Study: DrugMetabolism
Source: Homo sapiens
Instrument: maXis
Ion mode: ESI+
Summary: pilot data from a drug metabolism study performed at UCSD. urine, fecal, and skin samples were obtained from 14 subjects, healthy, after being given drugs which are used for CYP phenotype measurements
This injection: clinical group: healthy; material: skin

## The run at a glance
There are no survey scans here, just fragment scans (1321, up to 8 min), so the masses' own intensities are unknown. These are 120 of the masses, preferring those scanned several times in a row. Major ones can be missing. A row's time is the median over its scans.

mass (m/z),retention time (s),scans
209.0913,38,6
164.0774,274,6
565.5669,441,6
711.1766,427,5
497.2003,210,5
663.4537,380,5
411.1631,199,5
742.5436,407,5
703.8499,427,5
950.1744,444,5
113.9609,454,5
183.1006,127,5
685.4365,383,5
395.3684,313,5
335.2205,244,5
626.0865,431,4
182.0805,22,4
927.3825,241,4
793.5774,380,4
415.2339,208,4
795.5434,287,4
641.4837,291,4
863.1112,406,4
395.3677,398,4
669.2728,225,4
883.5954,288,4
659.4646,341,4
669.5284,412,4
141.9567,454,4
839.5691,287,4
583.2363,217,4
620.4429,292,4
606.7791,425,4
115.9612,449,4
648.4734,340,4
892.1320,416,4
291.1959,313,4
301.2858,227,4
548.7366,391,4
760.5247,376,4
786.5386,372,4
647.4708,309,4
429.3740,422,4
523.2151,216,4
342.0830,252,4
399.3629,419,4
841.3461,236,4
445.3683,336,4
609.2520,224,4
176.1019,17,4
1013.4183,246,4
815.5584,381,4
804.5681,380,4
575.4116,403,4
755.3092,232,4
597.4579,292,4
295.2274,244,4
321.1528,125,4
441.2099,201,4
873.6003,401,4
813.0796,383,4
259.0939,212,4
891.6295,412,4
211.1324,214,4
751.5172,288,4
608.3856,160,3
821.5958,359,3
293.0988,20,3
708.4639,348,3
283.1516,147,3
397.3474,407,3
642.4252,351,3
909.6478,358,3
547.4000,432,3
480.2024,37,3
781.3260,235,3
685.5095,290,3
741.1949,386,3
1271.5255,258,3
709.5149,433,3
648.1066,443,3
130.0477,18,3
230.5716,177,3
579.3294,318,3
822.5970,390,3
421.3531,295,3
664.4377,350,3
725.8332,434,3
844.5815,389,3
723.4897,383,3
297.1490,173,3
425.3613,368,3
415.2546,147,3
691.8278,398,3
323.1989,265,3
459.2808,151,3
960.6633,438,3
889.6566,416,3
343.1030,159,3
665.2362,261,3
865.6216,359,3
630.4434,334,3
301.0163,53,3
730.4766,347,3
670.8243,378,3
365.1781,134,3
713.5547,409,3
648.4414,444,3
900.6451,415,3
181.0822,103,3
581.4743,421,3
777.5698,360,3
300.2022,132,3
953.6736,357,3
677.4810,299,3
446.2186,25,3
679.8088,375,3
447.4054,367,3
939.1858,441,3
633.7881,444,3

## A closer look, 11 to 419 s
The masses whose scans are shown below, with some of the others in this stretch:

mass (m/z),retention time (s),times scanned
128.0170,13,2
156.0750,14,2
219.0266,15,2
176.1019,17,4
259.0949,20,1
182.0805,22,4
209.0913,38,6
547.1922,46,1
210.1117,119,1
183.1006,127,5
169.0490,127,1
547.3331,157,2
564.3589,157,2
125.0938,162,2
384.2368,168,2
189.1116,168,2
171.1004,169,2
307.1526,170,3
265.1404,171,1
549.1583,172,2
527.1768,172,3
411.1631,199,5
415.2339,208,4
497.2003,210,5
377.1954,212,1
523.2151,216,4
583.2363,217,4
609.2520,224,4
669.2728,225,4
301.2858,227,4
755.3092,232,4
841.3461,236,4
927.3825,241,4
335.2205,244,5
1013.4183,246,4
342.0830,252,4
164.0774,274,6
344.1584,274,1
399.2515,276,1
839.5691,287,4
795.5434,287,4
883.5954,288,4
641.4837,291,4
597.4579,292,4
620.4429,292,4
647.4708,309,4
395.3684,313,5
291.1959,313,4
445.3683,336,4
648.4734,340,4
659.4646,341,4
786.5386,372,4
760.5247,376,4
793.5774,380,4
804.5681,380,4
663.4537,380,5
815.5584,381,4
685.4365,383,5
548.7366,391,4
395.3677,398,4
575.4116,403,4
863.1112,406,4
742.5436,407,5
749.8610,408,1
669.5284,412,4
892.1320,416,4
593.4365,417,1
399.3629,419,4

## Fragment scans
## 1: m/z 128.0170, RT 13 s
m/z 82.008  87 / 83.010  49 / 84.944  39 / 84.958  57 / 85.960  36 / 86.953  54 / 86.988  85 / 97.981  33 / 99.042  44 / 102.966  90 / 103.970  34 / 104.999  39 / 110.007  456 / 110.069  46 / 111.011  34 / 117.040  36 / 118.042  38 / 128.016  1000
Precursor loses H2O to 110.007. Tentatively Pyrithione, On1ccccc1=S (C5H5NOS, [M+H]+). (p = 0.62). Class: Pyridines and derivatives.
Ranked candidates for C5H5NOS [M+H]+:
0.62 Pyrithione, On1ccccc1=S
0.38 not listed

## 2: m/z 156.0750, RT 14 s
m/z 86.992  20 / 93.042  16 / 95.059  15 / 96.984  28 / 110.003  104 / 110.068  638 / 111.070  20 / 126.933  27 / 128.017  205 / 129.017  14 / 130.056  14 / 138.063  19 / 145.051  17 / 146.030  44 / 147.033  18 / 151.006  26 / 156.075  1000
Precursor loses CH2O2 to 110.068. Composition C6H10N3O2+; not identified further. This scan alone may not settle the call.

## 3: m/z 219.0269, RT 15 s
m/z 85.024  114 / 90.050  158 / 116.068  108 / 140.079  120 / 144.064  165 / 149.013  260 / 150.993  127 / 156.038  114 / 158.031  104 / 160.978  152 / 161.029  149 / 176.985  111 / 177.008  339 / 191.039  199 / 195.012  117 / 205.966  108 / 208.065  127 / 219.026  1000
Not annotated.

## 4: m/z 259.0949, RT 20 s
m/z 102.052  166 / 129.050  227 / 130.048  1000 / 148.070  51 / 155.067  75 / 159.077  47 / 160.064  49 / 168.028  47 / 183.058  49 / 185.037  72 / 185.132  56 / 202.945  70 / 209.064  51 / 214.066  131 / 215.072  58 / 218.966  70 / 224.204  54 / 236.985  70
Ion formula probably C10H15N2O6+. This scan alone may not settle the call. (p = 0.88)

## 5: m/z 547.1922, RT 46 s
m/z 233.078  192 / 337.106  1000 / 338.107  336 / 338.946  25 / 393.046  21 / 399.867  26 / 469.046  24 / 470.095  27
Tentative formulas, best first: C26H31N2O11+, score 0.10.

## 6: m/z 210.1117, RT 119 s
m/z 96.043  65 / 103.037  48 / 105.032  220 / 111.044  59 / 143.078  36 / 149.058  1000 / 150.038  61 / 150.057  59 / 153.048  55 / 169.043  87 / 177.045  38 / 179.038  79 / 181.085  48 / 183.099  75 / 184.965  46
Composition C11H16NO3+; not identified further. (p = 0.98) Class: Benzene and substituted derivatives.

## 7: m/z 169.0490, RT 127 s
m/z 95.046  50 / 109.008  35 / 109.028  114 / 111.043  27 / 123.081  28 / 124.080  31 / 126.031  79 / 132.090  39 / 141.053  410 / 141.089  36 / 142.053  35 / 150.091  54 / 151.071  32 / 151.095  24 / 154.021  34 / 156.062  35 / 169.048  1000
Likely formula C8H8O4 ([M+H]+, ion C8H9O4+). (p = 0.93).
Ranked candidates for C8H8O4 [M+H]+:
0.39 2,6-Dimethoxyquinone, COC1=CC(=O)C=C(OC)C1=O
0.10 3-methoxy-6-methylcyclohex-5-ene-1,2,4-trione, COC1C(=O)C=C(C)C(=O)C1=O
0.51 not listed

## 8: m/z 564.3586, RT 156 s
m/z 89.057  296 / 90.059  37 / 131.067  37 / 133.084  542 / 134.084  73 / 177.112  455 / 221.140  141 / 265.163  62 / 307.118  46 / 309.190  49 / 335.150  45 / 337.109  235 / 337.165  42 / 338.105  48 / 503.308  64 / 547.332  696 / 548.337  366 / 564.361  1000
Fragment formulas: 547.332 C24H51O13+, 133.084 C6H13O3+. Composition C24H54NO13+; not identified further. (p = 1.00) Class: Organooxygen compounds.

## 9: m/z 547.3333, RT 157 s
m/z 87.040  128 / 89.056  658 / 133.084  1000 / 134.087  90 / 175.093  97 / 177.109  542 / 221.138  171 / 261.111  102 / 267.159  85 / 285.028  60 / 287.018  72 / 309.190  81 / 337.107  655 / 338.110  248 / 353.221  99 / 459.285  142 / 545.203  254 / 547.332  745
Tentatively dodecaethylene glycol, OCCOCCOCCOCCOCCOCCOCCOCCOCCOCCOCCOCCO (C24H50O13, [M+H]+). Some main peaks are unassigned, so the spectrum may be mixed.

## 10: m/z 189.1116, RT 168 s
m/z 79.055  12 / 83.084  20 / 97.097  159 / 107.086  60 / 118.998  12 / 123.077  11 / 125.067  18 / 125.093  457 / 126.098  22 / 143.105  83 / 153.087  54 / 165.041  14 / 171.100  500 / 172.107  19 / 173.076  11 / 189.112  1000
[M+H]+, C9H16O4, O=C(O)CCCCCCCC(=O)O, Azelaic acid [level 2]. Belongs to Lipids and lipid-like molecules / Fatty Acyls.

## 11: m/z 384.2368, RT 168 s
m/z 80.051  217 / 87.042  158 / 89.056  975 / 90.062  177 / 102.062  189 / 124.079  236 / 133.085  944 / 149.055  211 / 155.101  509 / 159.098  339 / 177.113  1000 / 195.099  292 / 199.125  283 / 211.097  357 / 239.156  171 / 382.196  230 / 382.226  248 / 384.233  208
Assigned product ions: 211.097 C11H15O4+, 177.113 C8H17O4+, 133.085 C6H13O3+. Ion formula probably C20H34NO6+.

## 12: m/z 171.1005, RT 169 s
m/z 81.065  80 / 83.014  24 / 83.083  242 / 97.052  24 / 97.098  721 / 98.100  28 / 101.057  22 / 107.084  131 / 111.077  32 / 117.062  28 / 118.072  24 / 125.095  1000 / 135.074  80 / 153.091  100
Elutes with scan 10, and the two masses fit one molecule, C9H16O4, as [M+H]+ there and [M+H-H2O]+ here. So this ion is probably C9H15O3+.
Ranked candidates for C9H14O3 [M+H]+:
0.05 3-butyl-3-methyloxolane-2,5-dione, CCCCC1(C)CC(=O)OC1=O
0.04 3,3,4,4-tetramethyloxane-2,6-dione, CC1(C)CC(=O)OC(=O)C1(C)C
0.03 3-methyl-3-propyloxane-2,6-dione, CCCC1(C)CCC(=O)OC1=O
0.88 not listed

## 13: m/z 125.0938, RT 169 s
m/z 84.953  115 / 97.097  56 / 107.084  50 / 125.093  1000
Ion formula probably C6H14NaO+. This scan alone may not settle the call.

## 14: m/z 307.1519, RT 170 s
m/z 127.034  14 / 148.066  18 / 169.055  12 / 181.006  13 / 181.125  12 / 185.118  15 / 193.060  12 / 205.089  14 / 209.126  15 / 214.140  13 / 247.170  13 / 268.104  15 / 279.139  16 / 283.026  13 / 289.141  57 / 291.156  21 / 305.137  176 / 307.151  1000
Precursor loses H2O to 289.141. Ion formula probably C15H24NaO5+. This scan alone may not settle the call.

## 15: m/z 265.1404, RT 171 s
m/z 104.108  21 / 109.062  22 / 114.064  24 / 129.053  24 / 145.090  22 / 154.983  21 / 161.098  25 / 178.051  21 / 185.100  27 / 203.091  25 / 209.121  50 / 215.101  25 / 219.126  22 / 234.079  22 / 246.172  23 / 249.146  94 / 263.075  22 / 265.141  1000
Ion formula probably C15H21O4+. This scan alone may not settle the call.

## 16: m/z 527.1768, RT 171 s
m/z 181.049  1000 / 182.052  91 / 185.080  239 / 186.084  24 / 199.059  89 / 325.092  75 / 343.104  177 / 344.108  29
Peaks explained: 343.104 C15H19O9+, 199.059 C9H11O5+, 185.080 C9H13O4+, 181.049 C9H9O4+. Tentatively COc1cc(C(=O)OCC2OC(Oc3cc(OC)c(OC)c(OC)c3)C(O)C(O)C2O)cc(OC)c1O or a related isomer (C24H30O13, [M+H]+). (p = 0.53). Class: Tannins.
Ranked candidates for C24H30O13 [M+H]+:
0.12 COc1cc(C(=O)OCC2OC(Oc3cc(OC)c(OC)c(OC)c3)C(O)C(O)C2O)cc(OC)c1O
0.04 COc1cc(OC)c(OC2OC(COC(=O)c3cc(OC)c(O)c(OC)c3)C(O)C(O)C2O)c(OC)c1 (in silico)
0.84 not listed

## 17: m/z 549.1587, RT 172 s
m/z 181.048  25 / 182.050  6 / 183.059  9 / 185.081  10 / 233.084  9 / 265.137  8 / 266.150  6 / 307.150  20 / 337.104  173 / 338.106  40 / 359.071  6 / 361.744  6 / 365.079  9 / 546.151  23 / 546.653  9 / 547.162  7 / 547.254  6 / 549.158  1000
Elutes with scan 16, and the two masses fit one molecule, C24H30O13, as [M+H]+ there and [M+Na]+ here. So this ion is probably C24H30NaO13+.

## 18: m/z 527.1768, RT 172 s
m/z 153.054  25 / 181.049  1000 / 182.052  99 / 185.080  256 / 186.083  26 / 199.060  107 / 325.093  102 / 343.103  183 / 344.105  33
Tentatively COc1cc(C(=O)OCC2OC(Oc3cc(OC)c(OC)c(OC)c3)C(O)C(O)C2O)cc(OC)c1O or a related isomer (C24H30O13, [M+H]+). (p = 0.53). Class: Tannins.
Ranked candidates for C24H30O13 [M+H]+:
0.12 COc1cc(C(=O)OCC2OC(Oc3cc(OC)c(OC)c(OC)c3)C(O)C(O)C2O)cc(OC)c1O
0.04 COc1cc(OC)c(OC2OC(COC(=O)c3cc(OC)c(O)c(OC)c3)C(O)C(O)C2O)c(OC)c1 (in silico)
0.84 not listed

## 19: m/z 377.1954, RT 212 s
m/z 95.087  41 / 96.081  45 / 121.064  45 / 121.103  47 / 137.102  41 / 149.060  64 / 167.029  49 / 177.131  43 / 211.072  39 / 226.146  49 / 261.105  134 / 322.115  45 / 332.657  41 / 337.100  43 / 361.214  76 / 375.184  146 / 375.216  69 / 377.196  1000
Low-mass fragments fit 96.081 C6H10N+, 95.087 C7H11+.

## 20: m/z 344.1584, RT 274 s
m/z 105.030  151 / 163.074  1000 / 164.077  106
Tentative formulas, best first: C18H22N3O4+, score 0.08.

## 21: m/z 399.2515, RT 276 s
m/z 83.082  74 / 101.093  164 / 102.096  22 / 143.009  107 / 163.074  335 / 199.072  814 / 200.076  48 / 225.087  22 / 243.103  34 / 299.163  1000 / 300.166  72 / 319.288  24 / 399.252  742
Neutral formula C18H39O7P ([M+H]+); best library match Tri(butoxyethyl)phosphate, SMILES CCCCOCCOP(=O)(OCCOCCCC)OCCOCCCC. (Organic phosphoric acids and derivatives)

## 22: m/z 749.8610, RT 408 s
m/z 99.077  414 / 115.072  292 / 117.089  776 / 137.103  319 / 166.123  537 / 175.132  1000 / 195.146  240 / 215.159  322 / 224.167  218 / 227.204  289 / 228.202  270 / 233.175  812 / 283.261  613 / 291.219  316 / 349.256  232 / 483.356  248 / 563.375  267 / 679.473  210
Low-mass fragments fit 166.123 C10H16NO+.

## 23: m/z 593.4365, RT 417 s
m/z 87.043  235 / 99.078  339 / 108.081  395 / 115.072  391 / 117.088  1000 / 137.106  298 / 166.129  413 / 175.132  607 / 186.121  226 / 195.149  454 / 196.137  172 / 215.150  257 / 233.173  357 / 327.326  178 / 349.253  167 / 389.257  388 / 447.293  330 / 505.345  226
Low-mass fragments fit 108.081 C7H10N+, 87.043 C4H7O2+.

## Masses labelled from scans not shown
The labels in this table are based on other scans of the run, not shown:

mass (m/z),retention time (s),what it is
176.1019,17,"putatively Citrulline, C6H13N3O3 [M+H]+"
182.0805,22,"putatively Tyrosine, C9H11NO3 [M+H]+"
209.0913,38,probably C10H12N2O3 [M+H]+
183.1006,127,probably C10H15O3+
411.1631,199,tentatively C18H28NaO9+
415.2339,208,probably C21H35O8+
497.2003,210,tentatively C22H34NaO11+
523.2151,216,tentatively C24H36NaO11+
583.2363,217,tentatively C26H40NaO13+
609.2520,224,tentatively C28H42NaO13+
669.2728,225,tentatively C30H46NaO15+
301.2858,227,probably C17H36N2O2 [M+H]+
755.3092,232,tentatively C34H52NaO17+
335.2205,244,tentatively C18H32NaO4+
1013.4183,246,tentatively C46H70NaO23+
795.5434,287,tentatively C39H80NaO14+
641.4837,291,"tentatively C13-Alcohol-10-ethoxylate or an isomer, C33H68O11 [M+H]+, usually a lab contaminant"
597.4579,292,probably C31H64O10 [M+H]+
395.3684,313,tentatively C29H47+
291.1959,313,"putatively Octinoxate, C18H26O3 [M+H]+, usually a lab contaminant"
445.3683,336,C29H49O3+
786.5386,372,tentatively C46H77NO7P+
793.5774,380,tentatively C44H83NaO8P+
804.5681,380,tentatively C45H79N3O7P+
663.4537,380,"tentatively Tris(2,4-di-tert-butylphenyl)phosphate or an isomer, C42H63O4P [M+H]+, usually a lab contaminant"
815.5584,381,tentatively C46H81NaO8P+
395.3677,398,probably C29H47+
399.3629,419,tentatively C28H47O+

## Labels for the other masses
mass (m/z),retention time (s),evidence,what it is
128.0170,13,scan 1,"tentatively Pyrithione, C5H5NOS [M+H]+"
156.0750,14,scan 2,probably C6H10N3O2+
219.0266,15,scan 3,not assigned
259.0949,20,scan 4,tentatively C10H15N2O6+
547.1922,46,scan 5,not assigned
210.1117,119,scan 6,C11H16NO3+
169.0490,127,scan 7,probably C8H8O4 [M+H]+
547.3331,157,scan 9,"tentatively dodecaethylene glycol, C24H50O13 [M+H]+ (the spectrum may be mixed), usually a lab contaminant"
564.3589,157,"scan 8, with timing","probably [M+NH4]+ of the molecule that gives 547.3331 (tentatively dodecaethylene glycol), usually a lab contaminant"
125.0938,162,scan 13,tentatively C6H14NaO+
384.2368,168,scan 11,"tentatively C20H34NO6+, in a PEG-type series, so probably a contaminant"
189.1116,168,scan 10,"putatively Azelaic acid, C9H16O4 [M+H]+"
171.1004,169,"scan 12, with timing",probably [M+H-H2O]+ of the molecule that gives 189.1116 (putatively Azelaic acid)
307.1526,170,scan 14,tentatively C15H24NaO5+
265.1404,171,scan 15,tentatively C15H21O4+
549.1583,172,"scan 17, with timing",probably [M+Na]+ of the molecule that gives 527.1768 (C24H30O13)
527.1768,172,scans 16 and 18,"tentatively COc1cc(C(=O)OCC2OC(Oc3cc(OC)c(OC)c(OC)c3)C(O)C(O)C2O)cc(OC)c1O or an isomer, C24H30O13 [M+H]+"
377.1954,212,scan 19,not assigned
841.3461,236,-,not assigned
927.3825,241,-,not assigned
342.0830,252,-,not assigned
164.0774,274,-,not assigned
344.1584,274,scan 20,not assigned
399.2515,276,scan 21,"putatively Tri(butoxyethyl)phosphate, C18H39O7P [M+H]+, usually a lab contaminant"
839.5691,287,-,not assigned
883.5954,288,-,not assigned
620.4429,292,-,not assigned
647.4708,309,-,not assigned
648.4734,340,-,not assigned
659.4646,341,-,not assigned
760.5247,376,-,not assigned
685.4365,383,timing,"probably [M+Na]+ of the molecule that gives 663.4537 (tentatively Tris(2,4-di-tert-butylphenyl)phosphate or an isomer), usually a lab contaminant"
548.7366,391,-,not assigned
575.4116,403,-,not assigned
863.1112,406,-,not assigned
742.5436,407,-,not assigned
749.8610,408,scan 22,not assigned
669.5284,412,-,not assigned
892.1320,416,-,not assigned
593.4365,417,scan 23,not assigned

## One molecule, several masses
- At 157 s, 2 masses probably come from one molecule, tentatively dodecaethylene glycol (C24H50O13), usually a lab contaminant: 547.3331 [M+H]+ and 564.3589 [M+NH4]+.
- At 168 s, 2 masses probably come from one molecule, putatively Azelaic acid (C9H16O4): 189.1116 [M+H]+ and 171.1004 [M+H-H2O]+.
- At 172 s, 2 masses probably come from one molecule, tentatively COc1cc(C(=O)OCC2OC(Oc3cc(OC)c(OC)c(OC)c3)C(O)C(O)C2O)cc(OC)c1O or an isomer (C24H30O13): 527.1768 [M+H]+ and 549.1583 [M+Na]+.
- At 380 s, 2 masses probably come from one molecule, tentatively Tris(2,4-di-tert-butylphenyl)phosphate or an isomer (C42H63O4P), usually a lab contaminant: 663.4537 [M+H]+ and 685.4365 [M+Na]+.